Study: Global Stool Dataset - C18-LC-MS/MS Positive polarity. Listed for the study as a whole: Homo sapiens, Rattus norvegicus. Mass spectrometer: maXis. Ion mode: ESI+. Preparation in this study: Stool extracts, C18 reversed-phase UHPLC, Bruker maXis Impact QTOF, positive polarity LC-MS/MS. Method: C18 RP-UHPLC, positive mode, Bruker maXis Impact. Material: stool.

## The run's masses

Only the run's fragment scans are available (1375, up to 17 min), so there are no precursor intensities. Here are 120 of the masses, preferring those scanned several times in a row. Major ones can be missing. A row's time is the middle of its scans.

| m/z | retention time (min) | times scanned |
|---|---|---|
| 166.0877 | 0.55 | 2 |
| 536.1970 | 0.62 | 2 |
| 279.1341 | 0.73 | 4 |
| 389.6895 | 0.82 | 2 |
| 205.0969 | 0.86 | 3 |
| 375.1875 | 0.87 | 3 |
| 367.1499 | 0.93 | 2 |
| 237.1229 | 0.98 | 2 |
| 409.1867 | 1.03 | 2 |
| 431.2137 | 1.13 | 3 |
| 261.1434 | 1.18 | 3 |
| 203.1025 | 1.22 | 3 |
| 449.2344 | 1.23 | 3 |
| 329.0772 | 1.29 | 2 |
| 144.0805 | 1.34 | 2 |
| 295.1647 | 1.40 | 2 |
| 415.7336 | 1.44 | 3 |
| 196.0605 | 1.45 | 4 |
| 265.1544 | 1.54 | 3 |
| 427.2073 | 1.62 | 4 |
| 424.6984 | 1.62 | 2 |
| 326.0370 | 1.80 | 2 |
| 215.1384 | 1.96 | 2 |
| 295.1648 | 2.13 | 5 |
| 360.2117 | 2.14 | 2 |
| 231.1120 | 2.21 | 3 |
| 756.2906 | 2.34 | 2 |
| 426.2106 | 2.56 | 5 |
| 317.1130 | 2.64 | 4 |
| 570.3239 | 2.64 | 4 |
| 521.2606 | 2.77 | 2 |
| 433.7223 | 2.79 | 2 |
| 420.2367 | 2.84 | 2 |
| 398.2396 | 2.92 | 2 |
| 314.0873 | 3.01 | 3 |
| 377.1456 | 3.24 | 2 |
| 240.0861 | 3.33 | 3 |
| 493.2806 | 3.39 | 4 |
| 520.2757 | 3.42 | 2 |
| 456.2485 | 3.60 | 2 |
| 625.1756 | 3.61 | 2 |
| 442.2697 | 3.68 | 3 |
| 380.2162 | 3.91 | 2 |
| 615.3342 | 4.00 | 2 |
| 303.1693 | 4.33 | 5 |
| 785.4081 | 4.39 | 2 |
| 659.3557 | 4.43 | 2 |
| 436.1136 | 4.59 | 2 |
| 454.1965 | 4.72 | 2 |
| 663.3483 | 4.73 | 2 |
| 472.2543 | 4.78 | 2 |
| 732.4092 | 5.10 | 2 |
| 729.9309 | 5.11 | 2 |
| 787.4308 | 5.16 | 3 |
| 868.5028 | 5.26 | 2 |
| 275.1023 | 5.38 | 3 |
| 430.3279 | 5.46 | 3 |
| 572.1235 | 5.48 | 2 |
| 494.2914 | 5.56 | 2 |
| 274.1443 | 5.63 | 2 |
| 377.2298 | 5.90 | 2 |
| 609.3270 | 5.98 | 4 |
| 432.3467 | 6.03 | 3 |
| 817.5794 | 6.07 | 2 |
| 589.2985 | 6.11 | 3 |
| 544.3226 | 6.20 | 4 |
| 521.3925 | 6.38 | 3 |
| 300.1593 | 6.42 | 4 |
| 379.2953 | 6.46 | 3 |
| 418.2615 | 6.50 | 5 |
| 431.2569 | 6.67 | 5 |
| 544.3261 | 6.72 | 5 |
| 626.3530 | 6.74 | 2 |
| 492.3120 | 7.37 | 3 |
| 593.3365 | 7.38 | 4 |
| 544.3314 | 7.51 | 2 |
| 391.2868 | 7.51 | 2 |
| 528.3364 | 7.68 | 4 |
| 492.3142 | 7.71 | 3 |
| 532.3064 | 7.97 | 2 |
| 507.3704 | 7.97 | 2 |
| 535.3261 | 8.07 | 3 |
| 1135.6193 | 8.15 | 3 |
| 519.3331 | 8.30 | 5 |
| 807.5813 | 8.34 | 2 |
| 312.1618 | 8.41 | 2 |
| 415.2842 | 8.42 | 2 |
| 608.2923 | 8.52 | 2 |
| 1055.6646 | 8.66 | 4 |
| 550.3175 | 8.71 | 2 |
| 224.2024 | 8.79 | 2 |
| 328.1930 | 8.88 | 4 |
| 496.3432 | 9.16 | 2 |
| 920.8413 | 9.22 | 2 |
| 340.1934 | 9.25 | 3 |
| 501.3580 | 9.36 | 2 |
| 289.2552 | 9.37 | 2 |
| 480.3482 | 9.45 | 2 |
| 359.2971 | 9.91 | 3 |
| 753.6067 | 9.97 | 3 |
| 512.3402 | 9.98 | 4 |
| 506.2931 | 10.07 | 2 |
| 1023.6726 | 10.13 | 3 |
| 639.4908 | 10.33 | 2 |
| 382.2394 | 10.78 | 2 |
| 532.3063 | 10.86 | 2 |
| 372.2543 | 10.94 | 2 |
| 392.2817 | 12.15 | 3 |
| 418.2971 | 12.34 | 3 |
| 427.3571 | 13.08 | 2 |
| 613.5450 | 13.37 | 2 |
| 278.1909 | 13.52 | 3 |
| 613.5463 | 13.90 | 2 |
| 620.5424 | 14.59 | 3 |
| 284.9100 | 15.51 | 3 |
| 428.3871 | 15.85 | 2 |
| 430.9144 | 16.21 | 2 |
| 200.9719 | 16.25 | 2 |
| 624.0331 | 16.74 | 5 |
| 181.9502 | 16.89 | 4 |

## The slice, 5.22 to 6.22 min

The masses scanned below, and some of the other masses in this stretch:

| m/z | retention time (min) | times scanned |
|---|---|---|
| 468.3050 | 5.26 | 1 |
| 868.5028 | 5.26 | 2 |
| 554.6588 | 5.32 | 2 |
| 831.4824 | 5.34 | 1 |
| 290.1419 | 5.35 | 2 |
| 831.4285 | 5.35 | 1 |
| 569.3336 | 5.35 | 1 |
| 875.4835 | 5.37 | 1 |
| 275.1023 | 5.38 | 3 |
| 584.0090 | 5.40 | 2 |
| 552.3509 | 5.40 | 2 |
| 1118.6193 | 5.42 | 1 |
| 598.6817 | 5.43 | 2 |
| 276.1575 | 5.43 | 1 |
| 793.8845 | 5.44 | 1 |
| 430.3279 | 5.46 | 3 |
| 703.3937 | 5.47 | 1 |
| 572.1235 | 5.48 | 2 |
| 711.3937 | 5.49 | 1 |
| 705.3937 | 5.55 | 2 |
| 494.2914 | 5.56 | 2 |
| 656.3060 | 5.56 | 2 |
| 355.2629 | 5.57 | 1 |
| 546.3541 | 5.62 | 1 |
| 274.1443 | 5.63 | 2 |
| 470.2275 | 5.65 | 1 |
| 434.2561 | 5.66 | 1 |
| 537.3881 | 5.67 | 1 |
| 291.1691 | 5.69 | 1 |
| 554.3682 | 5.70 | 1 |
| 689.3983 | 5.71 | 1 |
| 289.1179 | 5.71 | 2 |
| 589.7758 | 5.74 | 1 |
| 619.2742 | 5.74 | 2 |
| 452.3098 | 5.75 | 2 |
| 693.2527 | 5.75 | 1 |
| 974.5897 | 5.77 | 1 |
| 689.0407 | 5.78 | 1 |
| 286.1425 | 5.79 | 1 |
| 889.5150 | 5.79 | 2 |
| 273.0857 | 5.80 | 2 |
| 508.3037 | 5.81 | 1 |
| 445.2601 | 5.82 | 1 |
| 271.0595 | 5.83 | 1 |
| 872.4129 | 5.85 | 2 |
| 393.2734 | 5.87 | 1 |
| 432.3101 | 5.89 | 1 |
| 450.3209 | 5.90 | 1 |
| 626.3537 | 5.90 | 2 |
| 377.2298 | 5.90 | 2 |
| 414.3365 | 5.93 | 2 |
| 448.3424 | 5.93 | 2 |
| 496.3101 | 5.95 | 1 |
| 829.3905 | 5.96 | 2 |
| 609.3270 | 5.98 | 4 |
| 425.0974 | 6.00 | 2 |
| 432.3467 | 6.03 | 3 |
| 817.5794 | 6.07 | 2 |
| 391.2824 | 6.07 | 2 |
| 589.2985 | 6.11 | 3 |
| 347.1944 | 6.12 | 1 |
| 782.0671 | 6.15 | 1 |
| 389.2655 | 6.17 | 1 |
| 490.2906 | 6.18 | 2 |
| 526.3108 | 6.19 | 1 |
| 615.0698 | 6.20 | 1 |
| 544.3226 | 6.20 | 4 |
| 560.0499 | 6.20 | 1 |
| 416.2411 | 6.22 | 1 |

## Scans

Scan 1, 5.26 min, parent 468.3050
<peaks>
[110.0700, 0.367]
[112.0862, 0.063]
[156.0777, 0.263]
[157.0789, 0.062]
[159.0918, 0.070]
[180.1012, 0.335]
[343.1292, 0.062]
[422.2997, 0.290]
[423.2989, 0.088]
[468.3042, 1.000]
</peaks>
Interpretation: C24H42N3O6+; most likely C24H41N3O6 as [M+H]+. No structure assigned. This scan alone may not settle the call. Estimated probability 0.71.
Fragment ions:
110.0700 C5H8N3+
112.0862 C5H10N3+
156.0777 C6H10N3O2+
159.0918 C10H11N2+
180.1012 C10H14NO2+
422.2997 C23H40N3O4+ loss of CH2O2
468.3042 C24H42N3O6+ (precursor)

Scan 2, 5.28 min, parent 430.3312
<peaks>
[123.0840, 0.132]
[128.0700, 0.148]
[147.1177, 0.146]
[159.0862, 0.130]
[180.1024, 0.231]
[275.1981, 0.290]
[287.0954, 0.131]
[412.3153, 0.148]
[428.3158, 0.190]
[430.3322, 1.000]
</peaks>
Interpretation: Best ion formula, uncertain: C27H44NO3+. This scan alone may not settle the call.

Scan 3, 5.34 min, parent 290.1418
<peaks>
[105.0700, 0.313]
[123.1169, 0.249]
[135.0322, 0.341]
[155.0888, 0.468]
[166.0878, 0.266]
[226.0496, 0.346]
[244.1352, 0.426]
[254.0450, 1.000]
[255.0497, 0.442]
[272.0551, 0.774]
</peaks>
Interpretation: Composition C13H24NO4S+; not identified further. This scan alone may not settle the call.

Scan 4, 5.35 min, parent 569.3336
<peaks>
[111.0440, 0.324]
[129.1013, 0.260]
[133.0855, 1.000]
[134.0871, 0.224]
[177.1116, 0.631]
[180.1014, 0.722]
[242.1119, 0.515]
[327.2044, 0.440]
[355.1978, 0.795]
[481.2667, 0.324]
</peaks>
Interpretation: Best ion formula, uncertain: C26H45N6O8+. The call may need more than this one scan. Estimated probability 0.50.
Fragment ions:
111.0440 C6H7O2+
133.0855 C6H13O3+
180.1014 C10H14NO2+
481.2667 C23H37N4O7+ loss of C3H8N2O

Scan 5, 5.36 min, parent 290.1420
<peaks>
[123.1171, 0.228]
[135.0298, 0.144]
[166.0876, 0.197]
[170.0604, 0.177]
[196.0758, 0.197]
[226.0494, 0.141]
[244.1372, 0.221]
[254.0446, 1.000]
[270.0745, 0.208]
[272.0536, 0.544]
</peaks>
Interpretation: Composition C13H24NO4S+; not identified further. This scan alone may not settle the call. Some main peaks are unassigned, so the spectrum may be mixed.

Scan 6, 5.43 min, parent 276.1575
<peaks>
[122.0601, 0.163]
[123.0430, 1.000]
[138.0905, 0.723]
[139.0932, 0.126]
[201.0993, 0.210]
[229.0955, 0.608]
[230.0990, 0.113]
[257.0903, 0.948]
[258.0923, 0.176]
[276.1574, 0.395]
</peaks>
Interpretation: Composition C16H22NO3+; not identified further. This scan alone may not settle the call.

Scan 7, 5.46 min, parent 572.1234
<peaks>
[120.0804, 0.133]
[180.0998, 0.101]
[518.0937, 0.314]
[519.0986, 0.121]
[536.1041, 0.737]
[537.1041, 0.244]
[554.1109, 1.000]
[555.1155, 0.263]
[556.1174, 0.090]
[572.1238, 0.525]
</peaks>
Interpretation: Candidate ion formulas, none certain: C23H27NO14P+, score 0.10. Mass differences fit H2O to 554.1109, 2 H2O to 536.1041, 3 H2O to 518.0937.

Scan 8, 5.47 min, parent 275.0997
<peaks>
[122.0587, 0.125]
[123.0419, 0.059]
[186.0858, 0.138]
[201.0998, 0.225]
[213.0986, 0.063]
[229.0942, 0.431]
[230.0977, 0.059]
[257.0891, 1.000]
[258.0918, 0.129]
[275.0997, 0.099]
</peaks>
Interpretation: Candidate ion formulas, none certain: C9H15N4O6+, score 0.46. Mass differences fit H2O to 257.0891, CH2O2 to 229.0942, C2H2O3 to 201.0998.

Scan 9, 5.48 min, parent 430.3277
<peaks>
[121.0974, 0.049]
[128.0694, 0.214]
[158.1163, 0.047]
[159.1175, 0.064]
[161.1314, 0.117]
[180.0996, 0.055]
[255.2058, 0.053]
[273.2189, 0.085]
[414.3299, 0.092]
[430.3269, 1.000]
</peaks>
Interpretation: No annotation.

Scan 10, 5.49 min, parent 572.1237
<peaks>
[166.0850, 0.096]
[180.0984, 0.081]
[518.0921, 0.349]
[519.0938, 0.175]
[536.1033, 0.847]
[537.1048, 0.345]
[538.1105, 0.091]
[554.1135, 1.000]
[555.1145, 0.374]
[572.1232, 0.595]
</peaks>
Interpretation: Mass differences fit H2O to 554.1135, 2 H2O to 536.1033, 3 H2O to 518.0921.

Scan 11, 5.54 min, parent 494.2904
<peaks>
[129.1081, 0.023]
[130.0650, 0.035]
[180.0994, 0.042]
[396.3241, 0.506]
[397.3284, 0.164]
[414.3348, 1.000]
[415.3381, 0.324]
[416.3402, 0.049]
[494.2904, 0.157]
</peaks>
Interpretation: C27H44NO5S+; most likely C27H43NO5S as [M+H]+. No structure assigned. This scan alone may not settle the call. Estimated probability 0.73.
Fragment ions:
414.3348 C27H44NO2+ loss of SO3

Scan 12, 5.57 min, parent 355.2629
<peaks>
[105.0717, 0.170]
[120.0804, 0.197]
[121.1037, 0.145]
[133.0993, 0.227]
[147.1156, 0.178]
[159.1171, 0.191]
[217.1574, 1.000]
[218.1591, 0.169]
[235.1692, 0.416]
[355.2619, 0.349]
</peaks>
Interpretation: Candidate ion formulas, none certain: C19H35N2O4+, score 0.36.

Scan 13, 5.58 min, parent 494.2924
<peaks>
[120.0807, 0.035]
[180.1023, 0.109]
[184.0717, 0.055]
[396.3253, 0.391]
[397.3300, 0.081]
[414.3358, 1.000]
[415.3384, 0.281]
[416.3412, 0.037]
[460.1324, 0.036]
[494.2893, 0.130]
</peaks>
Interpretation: C27H44NO5S+; most likely C27H43NO5S as [M+H]+. No structure assigned. This scan alone may not settle the call. Estimated probability 0.76.
Fragment ions:
180.1023 C10H14NO2+
396.3253 C27H42NO+ loss of H2O4S
414.3358 C27H44NO2+ loss of SO3
494.2893 C27H44NO5S+ (precursor)

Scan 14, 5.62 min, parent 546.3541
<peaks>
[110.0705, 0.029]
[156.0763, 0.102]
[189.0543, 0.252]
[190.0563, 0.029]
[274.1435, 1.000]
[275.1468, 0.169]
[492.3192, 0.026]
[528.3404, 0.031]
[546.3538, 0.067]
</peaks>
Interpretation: C30H48N3O6+; most likely C30H47N3O6 as [M+H]+. No structure assigned. This scan alone may not settle the call. Estimated probability 0.78.
Structure candidates for C30H47N3O6 [M+H]+, most likely first:
CC(CCC(=O)O)C1CCC2C3C(O)CC4CC(NC(Cc5cnc[nH]5)C(=O)O)CCC4(C)C3CC(O)C12C, p=23%
His-CA, CC(CCC(=O)NC(Cc1cnc[nH]1)C(=O)O)C1CCC2C3C(O)CC4CC(O)CCC4(C)C3CC(O)C12C, p=20%
CC(CCC(=O)c1ncc(CC(N)C(=O)O)[nH]1)C1CCC2C3C(O)CC4CC(O)CCC4(C)C3CC(O)C12C, p=4%
none of these, p=53%
Fragment ions:
156.0763 C6H10N3O2+
189.0543 C11H9O3+
546.3538 C30H48N3O6+ (precursor)

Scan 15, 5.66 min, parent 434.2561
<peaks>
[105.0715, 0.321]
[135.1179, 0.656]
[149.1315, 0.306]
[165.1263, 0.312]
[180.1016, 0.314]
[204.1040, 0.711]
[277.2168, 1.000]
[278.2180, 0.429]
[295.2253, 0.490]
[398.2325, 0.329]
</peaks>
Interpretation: Best ion formula, uncertain: C24H36NO6+. Estimated probability 0.56.
Fragment ions:
105.0715 C8H9+
135.1179 C10H15+
149.1315 C11H17+
165.1263 C11H17O+
180.1016 C10H14NO2+
204.1040 C12H14NO2+
277.2168 C18H29O2+ loss of C6H7NO4
295.2253 C18H31O3+ loss of C6H5NO3
398.2325 C24H32NO4+ loss of 2 H2O

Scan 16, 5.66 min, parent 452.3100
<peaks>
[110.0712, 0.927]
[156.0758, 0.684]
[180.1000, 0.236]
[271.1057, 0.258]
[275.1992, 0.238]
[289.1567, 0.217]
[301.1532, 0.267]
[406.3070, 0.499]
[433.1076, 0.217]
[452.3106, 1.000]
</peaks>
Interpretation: C24H42N3O5+; most likely C24H41N3O5 as [M+H]+. No structure assigned. This scan alone may not settle the call. Estimated probability 0.74.
Fragment ions:
110.0712 C5H8N3+
156.0758 C6H10N3O2+
406.3070 C23H40N3O3+ loss of CH2O2
452.3106 C24H42N3O5+ (precursor)

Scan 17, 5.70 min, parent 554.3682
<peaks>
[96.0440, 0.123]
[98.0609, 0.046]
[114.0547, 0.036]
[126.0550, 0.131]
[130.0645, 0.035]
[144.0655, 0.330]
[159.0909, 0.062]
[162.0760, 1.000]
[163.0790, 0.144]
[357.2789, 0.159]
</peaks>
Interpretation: C30H52NO8+; most likely C30H51NO8 as [M+H]+. No structure assigned. Estimated probability 0.92.
Structure candidates for C30H51NO8 [M+H]+, most likely first:
CC(CCC(=O)O)C1CCC2C3C(OC4OC(CO)C(O)C(O)C4N)CC4CC(O)CCC4(C)C3CCC12C (in silico), p=17%
CC(CCC(=O)O)C1CCC2C3C(O)CC4CC(OC5OC(CO)C(O)C(O)C5N)CCC4(C)C3CCC12C (in silico), p=3%
none of these, p=80%
Fragment ions:
96.0440 C5H6NO+
98.0609 C5H8NO+
126.0550 C6H8NO2+
144.0655 C6H10NO3+
162.0760 C6H12NO4+
357.2789 C24H37O2+ loss of C6H15NO6

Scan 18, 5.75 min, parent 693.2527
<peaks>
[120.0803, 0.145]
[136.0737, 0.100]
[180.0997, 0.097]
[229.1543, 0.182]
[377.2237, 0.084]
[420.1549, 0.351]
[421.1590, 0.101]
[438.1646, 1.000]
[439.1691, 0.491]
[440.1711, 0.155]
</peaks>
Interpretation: Not annotated.

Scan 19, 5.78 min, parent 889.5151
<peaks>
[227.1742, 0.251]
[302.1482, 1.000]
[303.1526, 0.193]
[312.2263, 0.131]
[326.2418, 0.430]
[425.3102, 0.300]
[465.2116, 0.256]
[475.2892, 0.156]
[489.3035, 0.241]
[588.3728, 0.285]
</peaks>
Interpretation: Tentatively CC(C)CC(N)C(=O)NC(CC(C)C)C(=O)NC(C(=O)NC(C(=O)NC(Cc1ccc(O)cc1)C(=O)N1CCCC1C(=O)NC(Cc1c[nH]c2ccccc12)C(=O)O)C(C)C)C(C)C or a related isomer (C47H68N8O9, [M+H]+). This scan alone may not settle the call. Estimated probability 0.59.

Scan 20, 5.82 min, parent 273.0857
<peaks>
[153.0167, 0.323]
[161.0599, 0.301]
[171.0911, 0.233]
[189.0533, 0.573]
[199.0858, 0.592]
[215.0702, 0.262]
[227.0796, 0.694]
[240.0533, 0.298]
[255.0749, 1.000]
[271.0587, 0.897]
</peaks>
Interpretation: Best ion formula, uncertain: C14H13N2O4+. This scan alone may not settle the call. Estimated probability 0.72.
Fragment ions:
161.0599 C10H9O2+ loss of C4H4N2O2
171.0911 C11H11N2+ loss of C3H2O4
189.0533 C11H9O3+ loss of C3H4N2O
199.0858 C12H11N2O+ loss of C2H2O3
215.0702 C13H11O3+ loss of CH2N2O
255.0749 C14H11N2O3+ loss of H2O

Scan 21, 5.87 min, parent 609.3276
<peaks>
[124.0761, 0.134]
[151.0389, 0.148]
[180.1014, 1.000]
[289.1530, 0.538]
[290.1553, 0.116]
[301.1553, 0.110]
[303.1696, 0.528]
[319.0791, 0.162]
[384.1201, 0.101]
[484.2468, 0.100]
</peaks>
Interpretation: C33H45N4O7+; most likely C33H44N4O7 as [M+H]+. No structure assigned. This scan alone may not settle the call. Estimated probability 0.80.
Structure candidates for C33H44N4O7 [M+H]+, most likely first:
CCC1=C(C)C(Cc2[nH]c(Cc3[nH]c(CC4NC(=O)C(C)=C4CCO)c(C)c3CCC(=O)O)c(CCC(=O)O)c2C)NC1=O, p=22%
CC=C1C(=O)NC(Cc2[nH]c(Cc3[nH]c(=CC4NC(=O)C(C)C4CC)c(=CO)c3CCC(=O)O)c(CCC(=O)O)c2C)C1C, p=3%
CCC1C(=O)NC(Cc2[nH]c(Cc3[nH]c(C=C4NC(=O)C(C)C4CC)c(C)c3CCC(=O)O)c(CCC(=O)O)c2C)C1=CO, p=3%
none of these, p=72%
Fragment ions:
124.0761 C7H10NO+
151.0389 C8H7O3+
180.1014 C10H14NO2+
301.1553 C17H21N2O3+
384.1201 C19H18N3O6+

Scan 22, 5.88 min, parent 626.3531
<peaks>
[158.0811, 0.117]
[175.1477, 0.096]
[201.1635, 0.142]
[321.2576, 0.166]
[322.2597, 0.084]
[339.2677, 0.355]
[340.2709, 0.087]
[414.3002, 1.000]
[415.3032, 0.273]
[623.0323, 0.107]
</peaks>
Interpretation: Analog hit: a known compound | CC(CCC(=O)O)C1CCC2C3CCC4CC(OC5OC(C(=O)O)C(O)C(O)C5O)CCC4(C)C3CC(O)C12C | [M+H]+ | delta +57.0215 | +C2H3NO. Likely C32H51NO11, observed as [M+H]+. Treat the relationship as a lead only.
Fragment ions:
175.1477 C13H19+
201.1635 C15H21+
321.2576 C24H33+
322.2597 C16H36NO5+
339.2677 C24H35O+
414.3002 C26H40NO3+

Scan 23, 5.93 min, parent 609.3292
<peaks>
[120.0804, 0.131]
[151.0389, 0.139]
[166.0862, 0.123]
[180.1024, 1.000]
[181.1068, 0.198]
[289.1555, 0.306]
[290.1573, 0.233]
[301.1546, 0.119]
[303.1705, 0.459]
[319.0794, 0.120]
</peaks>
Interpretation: C33H45N4O7+; most likely C33H44N4O7 as [M+H]+. No structure assigned. This scan alone may not settle the call. Estimated probability 0.81.
Structure candidates for C33H44N4O7 [M+H]+, most likely first:
CCC1=C(C)C(Cc2[nH]c(Cc3[nH]c(CC4NC(=O)C(C)=C4CCO)c(C)c3CCC(=O)O)c(CCC(=O)O)c2C)NC1=O, p=25%
CC=C1C(=O)NC(Cc2[nH]c(Cc3[nH]c(=CC4NC(=O)C(C)C4CC)c(=CO)c3CCC(=O)O)c(CCC(=O)O)c2C)C1C, p=3%
CCC1C(=O)NC(Cc2[nH]c(Cc3[nH]c(C=C4NC(=O)C(C)C4CC)c(C)c3CCC(=O)O)c(CCC(=O)O)c2C)C1=CO, p=3%
none of these, p=69%
Fragment ions:
151.0389 C8H7O3+
166.0862 C9H12NO2+
180.1024 C10H14NO2+
289.1555 C16H21N2O3+
290.1573 C20H20NO+

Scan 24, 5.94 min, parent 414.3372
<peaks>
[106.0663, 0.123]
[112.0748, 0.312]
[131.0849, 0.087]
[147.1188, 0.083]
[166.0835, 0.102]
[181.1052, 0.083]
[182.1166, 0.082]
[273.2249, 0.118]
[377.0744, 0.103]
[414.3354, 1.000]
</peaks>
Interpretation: Best ion formula, uncertain: C27H44NO2+. Estimated probability 0.66.
Structure candidates for C27H43NO2 [M+H]+, most likely first:
Rubijervine, CC1CCC2C(C)C3C(CC4C5CC=C6CC(O)CCC6(C)C5CC(O)C43C)N2C1, p=12%
Leptinidine, CC1CC(O)C2C(C)C3C(CC4C5CC=C6CC(O)CCC6(C)C5CCC43C)N2C1, p=3%
none of these, p=85%
Fragment ions:
106.0663 C7H8N+
112.0748 C6H10NO+
131.0849 C10H11+
147.1188 C11H15+
182.1166 C10H16NO2+
273.2249 C19H29O+ loss of C8H15NO
414.3354 C27H44NO2+ (precursor)

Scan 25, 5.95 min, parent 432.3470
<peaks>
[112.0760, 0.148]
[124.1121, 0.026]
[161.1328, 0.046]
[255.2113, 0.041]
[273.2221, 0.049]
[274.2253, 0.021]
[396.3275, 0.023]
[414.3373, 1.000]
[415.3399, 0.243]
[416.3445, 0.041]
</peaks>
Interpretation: Tentatively CC1CNC2C(C)C3C(CC4C5CCC6CC(O)CCC6(C)C5CCC43C)OC2(O)C1 or a related isomer (C27H45NO3, [M+H]+). Estimated probability 0.51.
Structure candidates for C27H45NO3 [M+H]+, most likely first:
CC1CNC2C(C)C3C(CC4C5CCC6CC(O)CCC6(C)C5CCC43C)OC2(O)C1, p=35%
CC1CNC2(CC1O)OC1CC3C4CCC5CC(O)CCC5(C)C4CCC3(C)C1C2C, p=6%
Peimine, CC1CCC2N(C1)CC1C3CC4C(CC(O)C5CC(O)CCC54C)C3CCC1C2(C)O, p=3%
none of these, p=56%
Fragment ions:
112.0760 C6H10NO+
161.1328 C12H17+
255.2113 C19H27+ loss of C8H19NO3
273.2221 C19H29O+ loss of C8H17NO2
414.3373 C27H44NO2+ loss of H2O

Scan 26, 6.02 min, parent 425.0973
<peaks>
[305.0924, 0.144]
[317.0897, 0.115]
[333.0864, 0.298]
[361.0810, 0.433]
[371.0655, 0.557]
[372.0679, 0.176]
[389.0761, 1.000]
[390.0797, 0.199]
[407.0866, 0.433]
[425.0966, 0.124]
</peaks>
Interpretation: C21H17N2O8+; most likely C21H16N2O8 as [M+H]+. No structure assigned. Estimated probability 0.92.
Fragment ions:
305.0924 C18H13N2O3+ loss of C3H4O5
333.0864 C19H13N2O4+ loss of C2H4O4
361.0810 C20H13N2O5+ loss of CH2O2 + H2O
371.0655 C21H11N2O5+ loss of 3 H2O
389.0761 C21H13N2O6+ loss of 2 H2O
407.0866 C21H15N2O7+ loss of H2O
425.0966 C21H17N2O8+ (precursor)

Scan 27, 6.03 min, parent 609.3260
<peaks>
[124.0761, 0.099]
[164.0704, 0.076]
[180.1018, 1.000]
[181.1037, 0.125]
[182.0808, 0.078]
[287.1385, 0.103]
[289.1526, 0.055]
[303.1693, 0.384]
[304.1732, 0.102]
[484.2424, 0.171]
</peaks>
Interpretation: C33H45N4O7+; most likely C33H44N4O7 as [M+H]+. No structure assigned. Estimated probability 0.83.
Fragment ions:
124.0761 C7H10NO+
164.0704 C9H10NO2+
180.1018 C10H14NO2+
182.0808 C9H12NO3+
484.2424 C26H34N3O6+ loss of C7H11NO

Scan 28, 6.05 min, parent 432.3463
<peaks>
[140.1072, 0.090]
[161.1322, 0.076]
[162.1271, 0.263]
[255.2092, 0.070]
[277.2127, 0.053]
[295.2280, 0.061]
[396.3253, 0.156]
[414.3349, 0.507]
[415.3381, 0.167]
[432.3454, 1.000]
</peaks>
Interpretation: C27H46NO3+; most likely C27H45NO3 as [M+H]+. No structure assigned. Estimated probability 0.92. Class: Steroids and steroid derivatives.
Fragment ions:
140.1072 C8H14NO+
161.1322 C12H17+
162.1271 C11H16N+
255.2092 C19H27+ loss of C8H19NO3
295.2280 C18H31O3+ loss of C9H15N
396.3253 C27H42NO+ loss of 2 H2O
414.3349 C27H44NO2+ loss of H2O
432.3454 C27H46NO3+ (precursor)

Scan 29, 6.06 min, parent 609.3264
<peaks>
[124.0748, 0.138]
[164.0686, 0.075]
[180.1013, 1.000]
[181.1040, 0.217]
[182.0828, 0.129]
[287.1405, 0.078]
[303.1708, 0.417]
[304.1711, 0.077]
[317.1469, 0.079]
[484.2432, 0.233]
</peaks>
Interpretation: C33H45N4O7+; most likely C33H44N4O7 as [M+H]+. No structure assigned. Estimated probability 0.82.
Fragment ions:
182.0828 C9H12NO3+
287.1405 C16H19N2O3+
303.1708 C17H23N2O3+
304.1711 C21H22NO+
317.1469 C12H21N4O6+
484.2432 C26H34N3O6+ loss of C7H11NO

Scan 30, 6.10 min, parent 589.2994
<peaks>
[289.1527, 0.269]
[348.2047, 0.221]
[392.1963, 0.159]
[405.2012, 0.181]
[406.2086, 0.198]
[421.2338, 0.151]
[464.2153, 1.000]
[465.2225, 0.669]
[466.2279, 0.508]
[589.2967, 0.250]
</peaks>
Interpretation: C33H41N4O6+; most likely C33H40N4O6 as [M+H]+. No structure assigned. Estimated probability 0.84.
Structure candidates for C33H40N4O6 [M+H]+, most likely first:
CC=C1C(=CC2=NC(=Cc3[nH]c(CC4NC(=O)C(CC)=C4C)c(C)c3CCC(=O)O)C(CCC(=O)O)=C2C)NC(=O)C1C (in silico), p=13%
none of these, p=87%
Fragment ions:
392.1963 C23H26N3O3+ loss of C10H15NO3
405.2012 C21H29N2O6+ loss of C12H12N2
421.2338 C22H33N2O6+ loss of C11H8N2
464.2153 C26H30N3O5+ loss of C7H11NO
465.2225 C30H29N2O3+

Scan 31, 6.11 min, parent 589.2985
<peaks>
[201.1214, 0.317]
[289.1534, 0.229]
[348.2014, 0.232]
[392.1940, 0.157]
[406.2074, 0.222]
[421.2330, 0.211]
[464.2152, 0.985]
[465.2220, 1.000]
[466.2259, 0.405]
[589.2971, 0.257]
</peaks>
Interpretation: C33H41N4O6+; most likely C33H40N4O6 as [M+H]+. No structure assigned. Estimated probability 0.83.
Structure candidates for C33H40N4O6 [M+H]+, most likely first:
CC=C1C(=CC2=NC(=Cc3[nH]c(CC4NC(=O)C(CC)=C4C)c(C)c3CCC(=O)O)C(CCC(=O)O)=C2C)NC(=O)C1C (in silico), p=13%
none of these, p=87%
Fragment ions:
464.2152 C26H30N3O5+ loss of C7H11NO
465.2220 C30H29N2O3+
589.2971 C33H41N4O6+ (precursor)

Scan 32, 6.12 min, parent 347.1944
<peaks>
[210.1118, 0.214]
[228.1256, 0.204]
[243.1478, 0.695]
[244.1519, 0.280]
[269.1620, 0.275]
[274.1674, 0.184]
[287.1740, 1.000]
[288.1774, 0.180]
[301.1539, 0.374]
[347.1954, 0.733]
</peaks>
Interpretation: C19H27N2O4+; most likely C19H26N2O4 as [M+H]+. No structure assigned. This scan alone may not settle the call. Estimated probability 0.79.
Fragment ions:
210.1118 C11H16NO3+ loss of C8H11NO
228.1256 C11H18NO4+ loss of C8H9N
287.1740 C17H23N2O2+ loss of C2H4O2
301.1539 C17H21N2O3+ loss of C2H6O
347.1954 C19H27N2O4+ (precursor)

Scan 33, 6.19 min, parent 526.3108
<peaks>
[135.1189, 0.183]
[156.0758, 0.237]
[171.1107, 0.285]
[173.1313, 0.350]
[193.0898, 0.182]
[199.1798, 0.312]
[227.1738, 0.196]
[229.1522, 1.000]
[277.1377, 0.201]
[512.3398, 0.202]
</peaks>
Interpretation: Small ions: 135.1189 C10H15+.

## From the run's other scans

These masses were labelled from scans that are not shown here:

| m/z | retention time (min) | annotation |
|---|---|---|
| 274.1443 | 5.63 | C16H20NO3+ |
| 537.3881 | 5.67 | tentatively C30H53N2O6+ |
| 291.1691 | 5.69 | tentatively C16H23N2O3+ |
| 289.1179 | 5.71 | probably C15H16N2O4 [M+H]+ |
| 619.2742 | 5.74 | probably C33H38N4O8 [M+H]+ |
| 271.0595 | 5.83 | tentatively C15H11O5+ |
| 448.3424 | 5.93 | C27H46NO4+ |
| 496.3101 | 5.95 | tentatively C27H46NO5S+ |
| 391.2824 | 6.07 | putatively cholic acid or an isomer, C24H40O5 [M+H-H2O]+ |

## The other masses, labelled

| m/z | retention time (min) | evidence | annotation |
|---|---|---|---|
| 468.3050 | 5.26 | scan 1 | probably C24H41N3O6 [M+H]+ |
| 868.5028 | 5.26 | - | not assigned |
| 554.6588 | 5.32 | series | probably an ethoxylated polymer, one of a series with steps of C2H4O |
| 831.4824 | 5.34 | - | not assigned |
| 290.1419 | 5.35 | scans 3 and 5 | probably C13H24NO4S+ |
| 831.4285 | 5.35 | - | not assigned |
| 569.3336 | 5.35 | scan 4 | tentatively C26H45N6O8+ |
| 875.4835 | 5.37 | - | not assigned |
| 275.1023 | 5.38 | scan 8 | not assigned |
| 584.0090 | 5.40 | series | probably an ethoxylated polymer, one of a series with steps of C2H4O |
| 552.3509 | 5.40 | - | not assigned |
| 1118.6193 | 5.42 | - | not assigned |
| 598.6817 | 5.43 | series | probably an ethoxylated polymer, one of a series with steps of C2H4O |
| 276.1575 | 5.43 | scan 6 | probably C16H22NO3+ |
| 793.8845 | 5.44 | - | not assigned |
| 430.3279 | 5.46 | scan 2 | tentatively C27H44NO3+ |
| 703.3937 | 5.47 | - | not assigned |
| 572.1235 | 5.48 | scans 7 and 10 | not assigned |
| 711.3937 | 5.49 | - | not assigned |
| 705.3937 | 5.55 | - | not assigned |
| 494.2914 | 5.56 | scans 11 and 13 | probably C27H43NO5S [M+H]+ |
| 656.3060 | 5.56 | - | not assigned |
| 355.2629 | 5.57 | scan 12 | not assigned |
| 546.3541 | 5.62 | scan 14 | probably C30H47N3O6 [M+H]+ |
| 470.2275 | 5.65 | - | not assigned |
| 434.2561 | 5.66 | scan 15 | tentatively C24H36NO6+ |
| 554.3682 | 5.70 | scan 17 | probably C30H51NO8 [M+H]+ |
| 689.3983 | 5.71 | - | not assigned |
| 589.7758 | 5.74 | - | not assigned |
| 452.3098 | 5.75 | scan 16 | probably C24H41N3O5 [M+H]+ |
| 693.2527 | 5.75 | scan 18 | not assigned |
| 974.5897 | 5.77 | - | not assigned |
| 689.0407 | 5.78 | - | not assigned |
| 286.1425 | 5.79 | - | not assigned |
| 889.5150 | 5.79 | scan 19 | tentatively CC(C)CC(N)C(=O)NC(CC(C)C)C(=O)NC(C(=O)NC(C(=O)NC(Cc1ccc(O)cc1)C(=O)N1CCCC1C(=O)NC(Cc1c[nH]c2ccccc12)C(=O)O)C(C)C)C(C)C or an isomer, C47H68N8O9 [M+H]+ |
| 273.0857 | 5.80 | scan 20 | tentatively C14H13N2O4+ |
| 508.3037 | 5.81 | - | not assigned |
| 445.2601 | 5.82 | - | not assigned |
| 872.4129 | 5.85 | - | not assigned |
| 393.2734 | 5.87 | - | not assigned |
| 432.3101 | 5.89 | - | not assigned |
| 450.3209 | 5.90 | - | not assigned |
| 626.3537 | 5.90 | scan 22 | probably C32H51NO11 [M+H]+ |
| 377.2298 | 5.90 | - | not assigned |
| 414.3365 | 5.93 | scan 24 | tentatively C27H44NO2+ |
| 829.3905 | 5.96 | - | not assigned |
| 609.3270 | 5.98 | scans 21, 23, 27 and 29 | probably C33H44N4O7 [M+H]+ |
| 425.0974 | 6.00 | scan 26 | probably C21H16N2O8 [M+H]+ |
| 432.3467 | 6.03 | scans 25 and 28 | tentatively CC1CNC2C(C)C3C(CC4C5CCC6CC(O)CCC6(C)C5CCC43C)OC2(O)C1 or an isomer, C27H45NO3 [M+H]+ |
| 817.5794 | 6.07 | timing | probably [2M+H]+ of the molecule that gives 391.2824 (putatively cholic acid or an isomer) |
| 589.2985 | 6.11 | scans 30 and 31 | probably C33H40N4O6 [M+H]+ |
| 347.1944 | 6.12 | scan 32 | probably C19H26N2O4 [M+H]+ |
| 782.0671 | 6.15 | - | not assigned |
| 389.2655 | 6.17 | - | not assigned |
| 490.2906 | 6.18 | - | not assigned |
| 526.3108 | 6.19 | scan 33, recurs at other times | not assigned (perhaps background, or a peak's tail) |
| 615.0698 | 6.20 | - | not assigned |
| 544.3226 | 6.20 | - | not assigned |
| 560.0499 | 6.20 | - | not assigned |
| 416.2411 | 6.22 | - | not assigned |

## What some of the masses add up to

- At 6.07 min, 2 masses probably come from one molecule, putatively cholic acid or an isomer (C24H40O5): 391.2824 [M+H-H2O]+ and 817.5794 [2M+H]+.